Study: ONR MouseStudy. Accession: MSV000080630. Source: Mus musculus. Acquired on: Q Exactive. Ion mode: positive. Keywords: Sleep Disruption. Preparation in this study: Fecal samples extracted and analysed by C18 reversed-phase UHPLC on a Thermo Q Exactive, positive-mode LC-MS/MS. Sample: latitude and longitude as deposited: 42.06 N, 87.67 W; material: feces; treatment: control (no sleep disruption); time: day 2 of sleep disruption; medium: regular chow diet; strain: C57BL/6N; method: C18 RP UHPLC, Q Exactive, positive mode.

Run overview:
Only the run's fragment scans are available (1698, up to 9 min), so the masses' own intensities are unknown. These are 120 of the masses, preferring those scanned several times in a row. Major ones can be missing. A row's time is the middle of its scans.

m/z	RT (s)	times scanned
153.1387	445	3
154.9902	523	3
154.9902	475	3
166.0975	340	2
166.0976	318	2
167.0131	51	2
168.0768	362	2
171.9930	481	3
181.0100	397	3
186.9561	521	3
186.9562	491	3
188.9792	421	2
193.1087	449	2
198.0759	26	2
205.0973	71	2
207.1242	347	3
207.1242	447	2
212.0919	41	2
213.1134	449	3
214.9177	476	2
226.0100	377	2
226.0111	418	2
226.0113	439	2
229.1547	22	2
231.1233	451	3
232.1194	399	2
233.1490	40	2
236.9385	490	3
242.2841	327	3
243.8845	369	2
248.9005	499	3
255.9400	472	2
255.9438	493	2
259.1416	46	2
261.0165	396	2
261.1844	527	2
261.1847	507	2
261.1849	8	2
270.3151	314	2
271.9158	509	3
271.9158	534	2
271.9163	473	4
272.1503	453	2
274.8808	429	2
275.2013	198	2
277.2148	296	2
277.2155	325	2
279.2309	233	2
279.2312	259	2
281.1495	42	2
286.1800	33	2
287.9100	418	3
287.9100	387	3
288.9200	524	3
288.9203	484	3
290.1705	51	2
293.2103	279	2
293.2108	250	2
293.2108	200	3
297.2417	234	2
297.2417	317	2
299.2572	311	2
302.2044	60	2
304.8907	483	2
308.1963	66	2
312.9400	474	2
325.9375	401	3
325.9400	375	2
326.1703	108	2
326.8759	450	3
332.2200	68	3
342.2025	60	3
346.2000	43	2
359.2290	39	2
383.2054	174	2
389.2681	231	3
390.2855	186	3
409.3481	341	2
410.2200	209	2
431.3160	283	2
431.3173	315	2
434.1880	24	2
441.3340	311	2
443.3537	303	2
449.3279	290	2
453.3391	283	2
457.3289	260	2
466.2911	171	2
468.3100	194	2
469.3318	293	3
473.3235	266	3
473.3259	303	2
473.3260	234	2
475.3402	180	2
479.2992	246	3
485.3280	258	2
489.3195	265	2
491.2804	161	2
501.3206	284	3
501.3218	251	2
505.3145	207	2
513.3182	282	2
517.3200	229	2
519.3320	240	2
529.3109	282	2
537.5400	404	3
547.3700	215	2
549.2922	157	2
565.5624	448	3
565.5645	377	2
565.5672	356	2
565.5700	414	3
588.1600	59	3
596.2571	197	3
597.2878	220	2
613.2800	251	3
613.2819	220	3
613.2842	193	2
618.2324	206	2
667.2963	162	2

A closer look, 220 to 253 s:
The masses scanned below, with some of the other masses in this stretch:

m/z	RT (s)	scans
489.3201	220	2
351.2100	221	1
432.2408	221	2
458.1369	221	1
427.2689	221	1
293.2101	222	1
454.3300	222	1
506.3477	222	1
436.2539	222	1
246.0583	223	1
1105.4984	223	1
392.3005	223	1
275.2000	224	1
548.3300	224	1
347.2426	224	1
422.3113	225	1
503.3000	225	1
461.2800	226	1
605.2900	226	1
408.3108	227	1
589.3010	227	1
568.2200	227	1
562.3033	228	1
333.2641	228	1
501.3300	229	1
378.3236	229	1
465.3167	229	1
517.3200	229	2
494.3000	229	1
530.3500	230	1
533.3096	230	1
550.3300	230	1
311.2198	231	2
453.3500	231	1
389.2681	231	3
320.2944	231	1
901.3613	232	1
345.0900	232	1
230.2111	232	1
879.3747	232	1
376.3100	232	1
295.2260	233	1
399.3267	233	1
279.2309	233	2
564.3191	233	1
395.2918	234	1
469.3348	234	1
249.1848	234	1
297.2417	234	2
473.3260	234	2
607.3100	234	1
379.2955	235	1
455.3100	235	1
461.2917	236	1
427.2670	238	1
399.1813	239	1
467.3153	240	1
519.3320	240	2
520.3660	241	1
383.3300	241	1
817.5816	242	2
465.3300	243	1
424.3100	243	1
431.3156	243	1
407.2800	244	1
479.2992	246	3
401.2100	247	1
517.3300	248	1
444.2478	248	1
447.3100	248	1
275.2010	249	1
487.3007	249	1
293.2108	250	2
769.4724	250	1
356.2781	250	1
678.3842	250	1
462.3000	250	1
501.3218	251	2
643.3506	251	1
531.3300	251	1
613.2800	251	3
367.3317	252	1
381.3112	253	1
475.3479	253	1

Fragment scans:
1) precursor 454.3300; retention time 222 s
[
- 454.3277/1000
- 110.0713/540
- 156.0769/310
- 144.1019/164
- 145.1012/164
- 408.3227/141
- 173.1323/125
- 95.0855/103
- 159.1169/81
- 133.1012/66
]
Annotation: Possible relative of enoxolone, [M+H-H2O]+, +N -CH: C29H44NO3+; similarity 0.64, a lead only. Tentative formulas, best first: C24H44N3O5+ 0.37; C22H49NO6P+ 0.12. Losses from the precursor: CH2O2 to 408.3227. Low-mass fragments fit 173.1323 C13H17+, 159.1169 C12H15+, 145.1012 C11H13+, 133.1012 C10H13+, 95.0855 C7H11+.

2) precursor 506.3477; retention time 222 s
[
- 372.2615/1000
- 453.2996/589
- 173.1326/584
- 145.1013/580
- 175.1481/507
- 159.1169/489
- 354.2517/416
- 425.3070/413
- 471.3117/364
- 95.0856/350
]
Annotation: Ion formula probably C29H48NO6+. This ion alone may not settle the call. Confidence 0.64.
Annotated peaks: 471.3117 C29H43O5+; 453.2996 C29H41O4+; 425.3070 C28H41O3+; 175.1481 C13H19+; 173.1326 C13H17+; 159.1169 C12H15+; 145.1013 C11H13+; 95.0856 C7H11+

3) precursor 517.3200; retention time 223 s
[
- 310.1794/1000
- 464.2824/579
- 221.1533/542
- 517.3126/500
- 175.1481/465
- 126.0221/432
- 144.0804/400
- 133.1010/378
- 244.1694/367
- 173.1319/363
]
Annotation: Low-mass fragments fit 133.1010 C10H13+.

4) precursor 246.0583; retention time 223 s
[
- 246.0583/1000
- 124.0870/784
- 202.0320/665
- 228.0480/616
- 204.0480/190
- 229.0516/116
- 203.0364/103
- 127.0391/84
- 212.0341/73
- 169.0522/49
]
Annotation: Ion formula probably C13H12NO2S+. Confidence 0.70.
Annotated peaks: 246.0583 C13H12NO2S+ (precursor); 228.0480 C13H10NOS+; 204.0480 C11H10NOS+; 202.0320 C11H8NOS+

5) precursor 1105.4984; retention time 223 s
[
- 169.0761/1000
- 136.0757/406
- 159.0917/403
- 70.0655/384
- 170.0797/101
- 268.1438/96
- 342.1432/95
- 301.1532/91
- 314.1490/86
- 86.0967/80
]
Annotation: Low-mass fragments fit 86.0967 C5H12N+, 70.0655 C4H8N+. Often a marker: 70.0655 (proline immonium); isomers are possible.

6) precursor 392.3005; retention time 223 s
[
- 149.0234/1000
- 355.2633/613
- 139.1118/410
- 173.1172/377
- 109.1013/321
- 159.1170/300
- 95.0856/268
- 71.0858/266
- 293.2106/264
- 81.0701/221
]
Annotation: Low-mass fragments fit 159.1170 C12H15+, 109.1013 C8H13+, 95.0856 C7H11+, 81.0701 C6H9+, 71.0858 C5H11+.

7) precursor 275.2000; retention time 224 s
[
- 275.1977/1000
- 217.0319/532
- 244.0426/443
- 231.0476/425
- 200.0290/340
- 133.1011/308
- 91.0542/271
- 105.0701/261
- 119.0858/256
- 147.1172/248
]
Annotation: Low-mass fragments fit 147.1172 C11H15+, 133.1011 C10H13+, 119.0858 C9H11+, 105.0701 C8H9+, 91.0542 C7H7+. Often a marker: 91.0542 (benzyl or tropylium); isomers are possible.

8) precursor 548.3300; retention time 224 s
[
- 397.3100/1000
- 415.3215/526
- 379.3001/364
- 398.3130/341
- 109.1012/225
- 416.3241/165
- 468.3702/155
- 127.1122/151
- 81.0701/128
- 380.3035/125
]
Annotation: Ion formula probably C27H50NO8S+. Confidence 0.64.
Annotated peaks: 468.3702 C27H50NO5+; 415.3215 C24H47O3S+; 379.3001 C24H43OS+; 127.1122 C8H15O+; 109.1012 C8H13+; 81.0701 C6H9+

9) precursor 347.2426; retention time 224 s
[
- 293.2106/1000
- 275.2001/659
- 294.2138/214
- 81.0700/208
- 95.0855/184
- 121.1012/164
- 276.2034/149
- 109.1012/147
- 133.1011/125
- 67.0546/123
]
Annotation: Likely formula C18H34O6 ([M+H]+, ion C18H35O6+). Confidence 1.00. Class: Fatty Acyls.
Annotated peaks: 293.2106 C18H29O3+; 275.2001 C18H27O2+; 133.1011 C10H13+; 109.1012 C8H13+; 95.0855 C7H11+; 81.0700 C6H9+; 67.0546 C5H7+

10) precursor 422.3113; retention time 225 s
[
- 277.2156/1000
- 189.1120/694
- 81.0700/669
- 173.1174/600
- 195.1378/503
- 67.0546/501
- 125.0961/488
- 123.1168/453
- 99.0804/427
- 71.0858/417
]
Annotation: Likely the lipid MG 18:1;O3 (C21H40O7, [M+NH4]+). Confidence 0.84.
Annotated peaks: 277.2156 C18H29O2+; 195.1378 C12H19O2+; 189.1120 C9H17O4+; 173.1174 C9H17O3+; 125.0961 C8H13O+; 123.1168 C9H15+; 99.0804 C6H11O+; 81.0700 C6H9+; 71.0858 C5H11+; 67.0546 C5H7+

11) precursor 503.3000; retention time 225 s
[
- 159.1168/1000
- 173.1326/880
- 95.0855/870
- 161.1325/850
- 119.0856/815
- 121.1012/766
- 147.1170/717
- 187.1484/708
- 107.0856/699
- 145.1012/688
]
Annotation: Low-mass fragments fit 173.1326 C13H17+, 161.1325 C12H17+, 159.1168 C12H15+, 147.1170 C11H15+, 145.1012 C11H13+, 119.0856 C9H11+, 107.0856 C8H11+, 95.0855 C7H11+.

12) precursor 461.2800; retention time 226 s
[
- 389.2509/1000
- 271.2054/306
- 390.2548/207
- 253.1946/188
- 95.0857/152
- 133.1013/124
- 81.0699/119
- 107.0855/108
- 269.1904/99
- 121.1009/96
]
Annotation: Tentative formulas, best first: C29H37N2O3+ 0.32. Low-mass fragments fit 133.1013 C10H13+, 107.0855 C8H11+, 95.0857 C7H11+, 81.0699 C6H9+.

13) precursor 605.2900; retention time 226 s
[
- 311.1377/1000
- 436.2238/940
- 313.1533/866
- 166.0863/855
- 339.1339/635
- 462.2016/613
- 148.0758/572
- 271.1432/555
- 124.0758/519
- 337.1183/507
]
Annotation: Not annotated.

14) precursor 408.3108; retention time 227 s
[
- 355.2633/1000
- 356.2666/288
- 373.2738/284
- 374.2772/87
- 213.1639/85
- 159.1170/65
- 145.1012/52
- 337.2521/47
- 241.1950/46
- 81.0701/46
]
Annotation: [M+NH4]+ of C24H38O4; a weak lead is 7alpha-hydroxy-3-oxo-5beta-cholan-24-oate, CC(CCC(=O)O)C1CCC2C3C(O)CC4CC(=O)CCC4(C)C3CCC12C or something close to it. Confidence 0.69. Class: Steroids and steroid derivatives.
Annotated peaks: 373.2738 C24H37O3+; 355.2633 C24H35O2+; 337.2521 C24H33O+; 213.1639 C16H21+; 159.1170 C12H15+; 145.1012 C11H13+; 81.0701 C6H9+

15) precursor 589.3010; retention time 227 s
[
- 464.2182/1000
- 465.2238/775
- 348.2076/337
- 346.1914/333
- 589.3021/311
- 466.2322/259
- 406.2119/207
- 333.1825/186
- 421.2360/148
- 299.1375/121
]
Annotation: Likely formula C33H40N4O6 ([M+H]+, ion C33H41N4O6+). Confidence 0.84. Class: Tetrapyrroles and derivatives.
Ranked candidates for C33H40N4O6 [M+H]+: CC=C1C(=CC2=NC(=Cc3[nH]c(CC4NC(=O)C(CC)=C4C)c(C)c3CCC(=O)O)C(CCC(=O)O)=C2C)NC(=O)C1C (in silico) (0.13); none of these (0.87)
Annotated peaks: 589.3021 C33H41N4O6+ (precursor); 466.2322 C26H32N3O5+; 465.2238 C28H33O6+; 464.2182 C26H30N3O5+; 406.2119 C24H28N3O3+; 348.2076 C22H26N3O+; 346.1914 C22H24N3O+

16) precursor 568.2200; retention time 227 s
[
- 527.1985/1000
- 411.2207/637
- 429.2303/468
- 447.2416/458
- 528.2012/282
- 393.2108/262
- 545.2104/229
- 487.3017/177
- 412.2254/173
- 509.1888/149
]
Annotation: Not annotated.

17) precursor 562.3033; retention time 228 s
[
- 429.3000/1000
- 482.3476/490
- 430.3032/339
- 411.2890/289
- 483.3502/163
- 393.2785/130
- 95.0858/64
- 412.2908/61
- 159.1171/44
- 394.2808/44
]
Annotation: Ion formula probably C27H48NO9S+. Confidence 0.81.
Annotated peaks: 482.3476 C27H48NO6+; 429.3000 C24H45O4S+; 159.1171 C12H15+; 95.0858 C7H11+

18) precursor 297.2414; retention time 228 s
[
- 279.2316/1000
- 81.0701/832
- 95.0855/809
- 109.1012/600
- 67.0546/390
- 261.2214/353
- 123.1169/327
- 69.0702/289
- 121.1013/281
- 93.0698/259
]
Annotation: A weak lead: FA 18:1;O2, C18H34O4, [M+H-H2O]+. Confidence 0.55.
Annotated peaks: 279.2316 C18H31O2+; 261.2214 C18H29O+; 123.1169 C9H15+; 109.1012 C8H13+; 95.0855 C7H11+; 93.0698 C7H9+; 81.0701 C6H9+; 69.0702 C5H9+; 67.0546 C5H7+

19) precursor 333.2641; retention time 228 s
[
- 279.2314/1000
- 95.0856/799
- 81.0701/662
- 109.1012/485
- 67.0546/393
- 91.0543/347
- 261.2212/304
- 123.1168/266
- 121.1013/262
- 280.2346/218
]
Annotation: Likely formula C18H36O5 ([M+H]+, ion C18H37O5+). Confidence 0.87. Class: Fatty Acyls. A better scan would help confirm this.
Annotated peaks: 279.2314 C18H31O2+; 261.2212 C18H29O+; 123.1168 C9H15+; 109.1012 C8H13+; 95.0856 C7H11+; 91.0543 C7H7+; 81.0701 C6H9+; 67.0546 C5H7+

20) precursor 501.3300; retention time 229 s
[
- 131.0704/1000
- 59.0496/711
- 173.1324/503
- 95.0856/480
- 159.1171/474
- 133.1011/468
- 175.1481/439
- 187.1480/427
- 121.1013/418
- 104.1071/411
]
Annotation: Tentative formulas, best first: C29H45N2O5+ 0.12. Low-mass fragments fit 173.1324 C13H17+, 159.1171 C12H15+, 133.1011 C10H13+, 104.1071 C5H14NO+, 95.0856 C7H11+, 59.0496 C3H7O+. Often a marker: 104.1071 (choline); isomers are possible.

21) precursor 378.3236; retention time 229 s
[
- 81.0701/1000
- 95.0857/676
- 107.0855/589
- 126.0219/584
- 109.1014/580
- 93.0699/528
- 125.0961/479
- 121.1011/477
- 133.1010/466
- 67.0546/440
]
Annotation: Ion formula probably C20H44NO5+. A better scan would help confirm this. Confidence 0.57.
Annotated peaks: 133.1010 C10H13+; 125.0961 C8H13O+; 109.1014 C8H13+; 107.0855 C8H11+; 95.0857 C7H11+; 93.0699 C7H9+; 81.0701 C6H9+; 67.0546 C5H7+

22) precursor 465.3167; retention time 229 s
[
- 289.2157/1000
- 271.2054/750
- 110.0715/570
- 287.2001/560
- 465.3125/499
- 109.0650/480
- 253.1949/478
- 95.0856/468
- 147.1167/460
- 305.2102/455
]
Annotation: Low-mass fragments fit 147.1167 C11H15+, 95.0856 C7H11+.

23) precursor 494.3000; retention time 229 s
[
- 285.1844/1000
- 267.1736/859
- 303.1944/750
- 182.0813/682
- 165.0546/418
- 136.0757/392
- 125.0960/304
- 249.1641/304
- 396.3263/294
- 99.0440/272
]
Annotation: Losses from the precursor: H3PO4 to 396.3263.

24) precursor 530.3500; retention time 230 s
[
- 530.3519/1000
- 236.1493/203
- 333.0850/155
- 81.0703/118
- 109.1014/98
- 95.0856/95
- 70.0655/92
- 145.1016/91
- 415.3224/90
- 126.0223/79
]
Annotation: Low-mass fragments fit 145.1016 C11H13+, 109.1014 C8H13+, 95.0856 C7H11+, 81.0703 C6H9+, 70.0655 C4H8N+. Often a marker: 70.0655 (proline immonium); isomers are possible.

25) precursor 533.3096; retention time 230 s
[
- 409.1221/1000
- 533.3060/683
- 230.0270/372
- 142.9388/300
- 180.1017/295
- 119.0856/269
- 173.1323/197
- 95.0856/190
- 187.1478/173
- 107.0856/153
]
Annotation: Low-mass fragments fit 173.1323 C13H17+, 119.0856 C9H11+, 107.0856 C8H11+, 95.0856 C7H11+.

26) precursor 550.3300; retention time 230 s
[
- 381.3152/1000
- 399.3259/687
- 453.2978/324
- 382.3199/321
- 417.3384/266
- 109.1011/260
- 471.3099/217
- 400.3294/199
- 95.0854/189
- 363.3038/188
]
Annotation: Low-mass fragments fit 109.1011 C8H13+, 95.0854 C7H11+.

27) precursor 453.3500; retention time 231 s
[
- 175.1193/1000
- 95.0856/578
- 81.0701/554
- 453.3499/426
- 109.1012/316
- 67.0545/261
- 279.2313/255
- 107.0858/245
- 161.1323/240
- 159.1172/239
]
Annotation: Low-mass fragments fit 161.1323 C12H17+, 159.1172 C12H15+, 109.1012 C8H13+, 107.0858 C8H11+, 95.0856 C7H11+, 81.0701 C6H9+, 67.0545 C5H7+.

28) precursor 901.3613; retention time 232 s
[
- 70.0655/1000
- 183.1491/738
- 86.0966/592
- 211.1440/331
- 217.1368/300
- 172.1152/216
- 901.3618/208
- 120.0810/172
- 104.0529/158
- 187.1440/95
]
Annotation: Likely formula C48H54N4O12 ([M+Na]+, ion C48H54N4NaO12+). This ion alone may not settle the call. Confidence 0.82.
Annotated peaks: 901.3618 C48H54N4NaO12+ (precursor); 187.1440 C9H19N2O2+; 183.1491 C10H19N2O+; 120.0810 C8H10N+; 86.0966 C5H12N+; 70.0655 C4H8N+

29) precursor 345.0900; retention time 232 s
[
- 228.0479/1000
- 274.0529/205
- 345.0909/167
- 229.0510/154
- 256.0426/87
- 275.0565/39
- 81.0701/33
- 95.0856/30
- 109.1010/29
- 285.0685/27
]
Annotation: Likely formula C17H16N2O4S ([M+H]+, ion C17H17N2O4S+). A better scan would help confirm this. Confidence 0.75.
Annotated peaks: 345.0909 C17H17N2O4S+ (precursor); 274.0529 C14H12NO3S+; 256.0426 C14H10NO2S+; 228.0479 C13H10NOS+

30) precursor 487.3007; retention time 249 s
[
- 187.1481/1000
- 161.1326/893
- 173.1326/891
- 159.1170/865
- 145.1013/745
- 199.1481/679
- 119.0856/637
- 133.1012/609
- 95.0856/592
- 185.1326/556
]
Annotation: Ion formula C29H43O6+; adduct and structure open. A better scan would help confirm this. Confidence 0.92.
Annotated peaks: 199.1481 C15H19+; 187.1481 C14H19+; 185.1326 C14H17+; 173.1326 C13H17+; 161.1326 C12H17+; 159.1170 C12H15+; 145.1013 C11H13+; 133.1012 C10H13+; 119.0856 C9H11+; 95.0856 C7H11+

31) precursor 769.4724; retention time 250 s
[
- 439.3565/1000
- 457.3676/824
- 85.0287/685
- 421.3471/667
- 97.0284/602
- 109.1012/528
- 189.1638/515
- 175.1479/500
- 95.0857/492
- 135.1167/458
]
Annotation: Low-mass fragments fit 135.1167 C10H15+, 109.1012 C8H13+, 95.0857 C7H11+, 85.0287 C4H5O2+.

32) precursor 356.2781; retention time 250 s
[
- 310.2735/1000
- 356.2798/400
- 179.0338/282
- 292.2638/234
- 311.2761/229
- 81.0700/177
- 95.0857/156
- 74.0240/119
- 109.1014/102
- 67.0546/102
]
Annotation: Likely formula C20H37NO4 ([M+H]+, ion C20H38NO4+). A better scan would help confirm this. Confidence 0.81.
Ranked candidates for C20H37NO4 [M+H]+: 18-(carboxymethylamino)octadec-9-enoic acid, O=C(O)CCCCCCCC=CCCCCCCCCNCC(=O)O (0.05); NC(CCCCCCCCC=CCCCCCCCC(=O)O)C(=O)O (in silico) (0.05); none of these (0.90)
Annotated peaks: 356.2798 C20H38NO4+ (precursor); 310.2735 C19H36NO2+; 292.2638 C19H34NO+; 109.1014 C8H13+; 95.0857 C7H11+; 81.0700 C6H9+; 74.0240 C2H4NO2+; 67.0546 C5H7+

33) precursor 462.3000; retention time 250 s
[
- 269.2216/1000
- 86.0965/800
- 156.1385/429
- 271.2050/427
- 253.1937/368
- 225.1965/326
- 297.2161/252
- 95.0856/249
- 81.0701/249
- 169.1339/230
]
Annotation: Low-mass fragments fit 95.0856 C7H11+, 86.0965 C5H12N+, 81.0701 C6H9+. Often a marker: 86.0965 (leucine or isoleucine immonium); isomers are possible.

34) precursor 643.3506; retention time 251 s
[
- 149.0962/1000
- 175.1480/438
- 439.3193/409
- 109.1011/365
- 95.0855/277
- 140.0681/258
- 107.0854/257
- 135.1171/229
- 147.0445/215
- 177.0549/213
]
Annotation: Low-mass fragments fit 135.1171 C10H15+, 109.1011 C8H13+, 107.0854 C8H11+, 95.0855 C7H11+.

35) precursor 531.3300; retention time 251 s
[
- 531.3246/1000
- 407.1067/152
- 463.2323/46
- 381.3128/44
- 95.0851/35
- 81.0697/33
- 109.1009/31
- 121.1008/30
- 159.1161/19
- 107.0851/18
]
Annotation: Low-mass fragments fit 109.1009 C8H13+, 81.0697 C6H9+.

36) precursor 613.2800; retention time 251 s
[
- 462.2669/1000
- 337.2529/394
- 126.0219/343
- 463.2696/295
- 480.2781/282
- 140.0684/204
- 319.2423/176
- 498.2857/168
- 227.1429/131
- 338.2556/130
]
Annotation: [M+NH4]+ of C26H45NO10S2; a weak lead is 3-Sulfocholyltaurine, CC(CCC(=O)NCCS(=O)(=O)O)C1CCC2C3C(O)CC4CC(OS(=O)(=O)O)CCC4(C)C3CC(O)C12C or something close to it. Confidence 0.52. Class: Steroids and steroid derivatives.
Ranked candidates for C26H45NO10S2 [M+NH4]+: 3-Sulfocholyltaurine, CC(CCC(=O)NCCS(=O)(=O)O)C1CCC2C3C(O)CC4CC(OS(=O)(=O)O)CCC4(C)C3CC(O)C12C (0.28); CC(CCC(=O)NCCS(=O)(=O)O)C1CCC2C3C(OS(=O)(=O)O)CC4CC(O)CCC4(C)C3CC(O)C12C (0.14); CC(CCC(=O)NCCS(=O)(=O)O)C1CCC2C3C(O)CC4CC(O)CCC4(C)C3CC(OS(=O)(=O)O)C12C (in silico) (0.03); none of these (0.55)
Annotated peaks: 462.2669 C22H40NO9+; 227.1429 C16H19O+; 126.0219 C2H8NO3S+

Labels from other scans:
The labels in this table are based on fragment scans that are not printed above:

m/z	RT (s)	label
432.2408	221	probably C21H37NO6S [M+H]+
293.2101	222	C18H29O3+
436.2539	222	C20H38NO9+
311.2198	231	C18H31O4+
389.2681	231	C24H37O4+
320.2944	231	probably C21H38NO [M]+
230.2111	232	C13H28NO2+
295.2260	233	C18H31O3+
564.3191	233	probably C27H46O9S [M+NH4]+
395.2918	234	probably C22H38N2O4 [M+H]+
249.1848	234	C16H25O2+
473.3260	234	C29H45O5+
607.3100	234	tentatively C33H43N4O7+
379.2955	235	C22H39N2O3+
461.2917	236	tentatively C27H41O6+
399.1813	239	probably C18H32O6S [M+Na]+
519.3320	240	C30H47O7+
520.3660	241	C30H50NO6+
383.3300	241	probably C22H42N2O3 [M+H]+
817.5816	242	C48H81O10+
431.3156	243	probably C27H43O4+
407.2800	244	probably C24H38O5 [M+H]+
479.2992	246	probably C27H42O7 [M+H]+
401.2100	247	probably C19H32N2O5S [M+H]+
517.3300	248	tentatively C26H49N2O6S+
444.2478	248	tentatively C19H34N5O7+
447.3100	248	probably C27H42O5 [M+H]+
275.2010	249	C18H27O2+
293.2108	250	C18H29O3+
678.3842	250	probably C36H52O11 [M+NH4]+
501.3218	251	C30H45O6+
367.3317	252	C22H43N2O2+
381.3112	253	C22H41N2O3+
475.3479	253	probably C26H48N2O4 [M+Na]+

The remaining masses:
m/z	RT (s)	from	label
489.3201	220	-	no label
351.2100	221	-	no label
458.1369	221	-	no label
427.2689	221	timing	probably [M+Na]+ of the molecule that gives 422.3113 (likely MG 18:1;O3)
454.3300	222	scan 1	no label
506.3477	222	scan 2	tentatively C29H48NO6+
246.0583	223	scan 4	tentatively C13H12NO2S+
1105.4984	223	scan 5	no label
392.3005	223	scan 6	no label
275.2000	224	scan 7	no label
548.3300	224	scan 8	tentatively C27H50NO8S+
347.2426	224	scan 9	probably C18H34O6 [M+H]+
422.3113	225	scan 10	likely MG 18:1;O3, C21H40O7 [M+NH4]+
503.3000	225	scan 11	no label
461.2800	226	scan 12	no label
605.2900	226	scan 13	no label
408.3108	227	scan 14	tentatively 7alpha-hydroxy-3-oxo-5beta-cholan-24-oate or an isomer, C24H38O4 [M+NH4]+
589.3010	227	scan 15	probably C33H40N4O6 [M+H]+
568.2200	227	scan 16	no label
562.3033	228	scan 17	tentatively C27H48NO9S+
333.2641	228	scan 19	probably C18H36O5 [M+H]+
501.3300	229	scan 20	no label
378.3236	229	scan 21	tentatively C20H44NO5+
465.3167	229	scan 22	no label
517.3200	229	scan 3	no label
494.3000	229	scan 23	no label
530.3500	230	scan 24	no label
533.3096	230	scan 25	no label
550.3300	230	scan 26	no label
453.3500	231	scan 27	no label
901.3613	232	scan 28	probably C48H54N4O12 [M+Na]+
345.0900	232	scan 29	probably C17H16N2O4S [M+H]+
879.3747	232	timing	probably [M+H]+ of the molecule that gives 901.3613 (C48H54N4O12)
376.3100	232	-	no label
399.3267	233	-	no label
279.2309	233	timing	probably [M+H-2H2O]+ of the molecule that gives 297.2417 (tentatively FA 18:1;O2)
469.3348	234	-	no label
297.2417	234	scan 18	tentatively FA 18:1;O2, C18H34O4 [M+H-H2O]+
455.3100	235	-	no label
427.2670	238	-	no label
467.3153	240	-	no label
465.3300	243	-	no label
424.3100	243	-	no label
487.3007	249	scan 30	probably C29H43O6+
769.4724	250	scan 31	no label
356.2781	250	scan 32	probably C20H37NO4 [M+H]+
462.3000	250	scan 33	no label
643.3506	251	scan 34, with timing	probably [M+H-H2O]+ of the molecule that gives 678.3842 (C36H52O11)
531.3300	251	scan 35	no label
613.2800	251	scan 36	tentatively 3-Sulfocholyltaurine or an isomer, C26H45NO10S2 [M+NH4]+

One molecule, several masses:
- At 225 s, 2 masses probably come from one molecule, likely MG 18:1;O3 (C21H40O7): 422.3113 [M+NH4]+ and 427.2689 [M+Na]+.
- At 232 s, 2 masses probably come from one molecule, C48H54N4O12: 901.3613 [M+Na]+ and 879.3747 [M+H]+.
- At 234 s, 2 masses probably come from one molecule, tentatively FA 18:1;O2 (C18H34O4): 297.2417 [M+H-H2O]+ and 279.2309 [M+H-2H2O]+.
- At 250 s, 2 masses probably come from one molecule, C36H52O11: 678.3842 [M+NH4]+ and 643.3506 [M+H-H2O]+.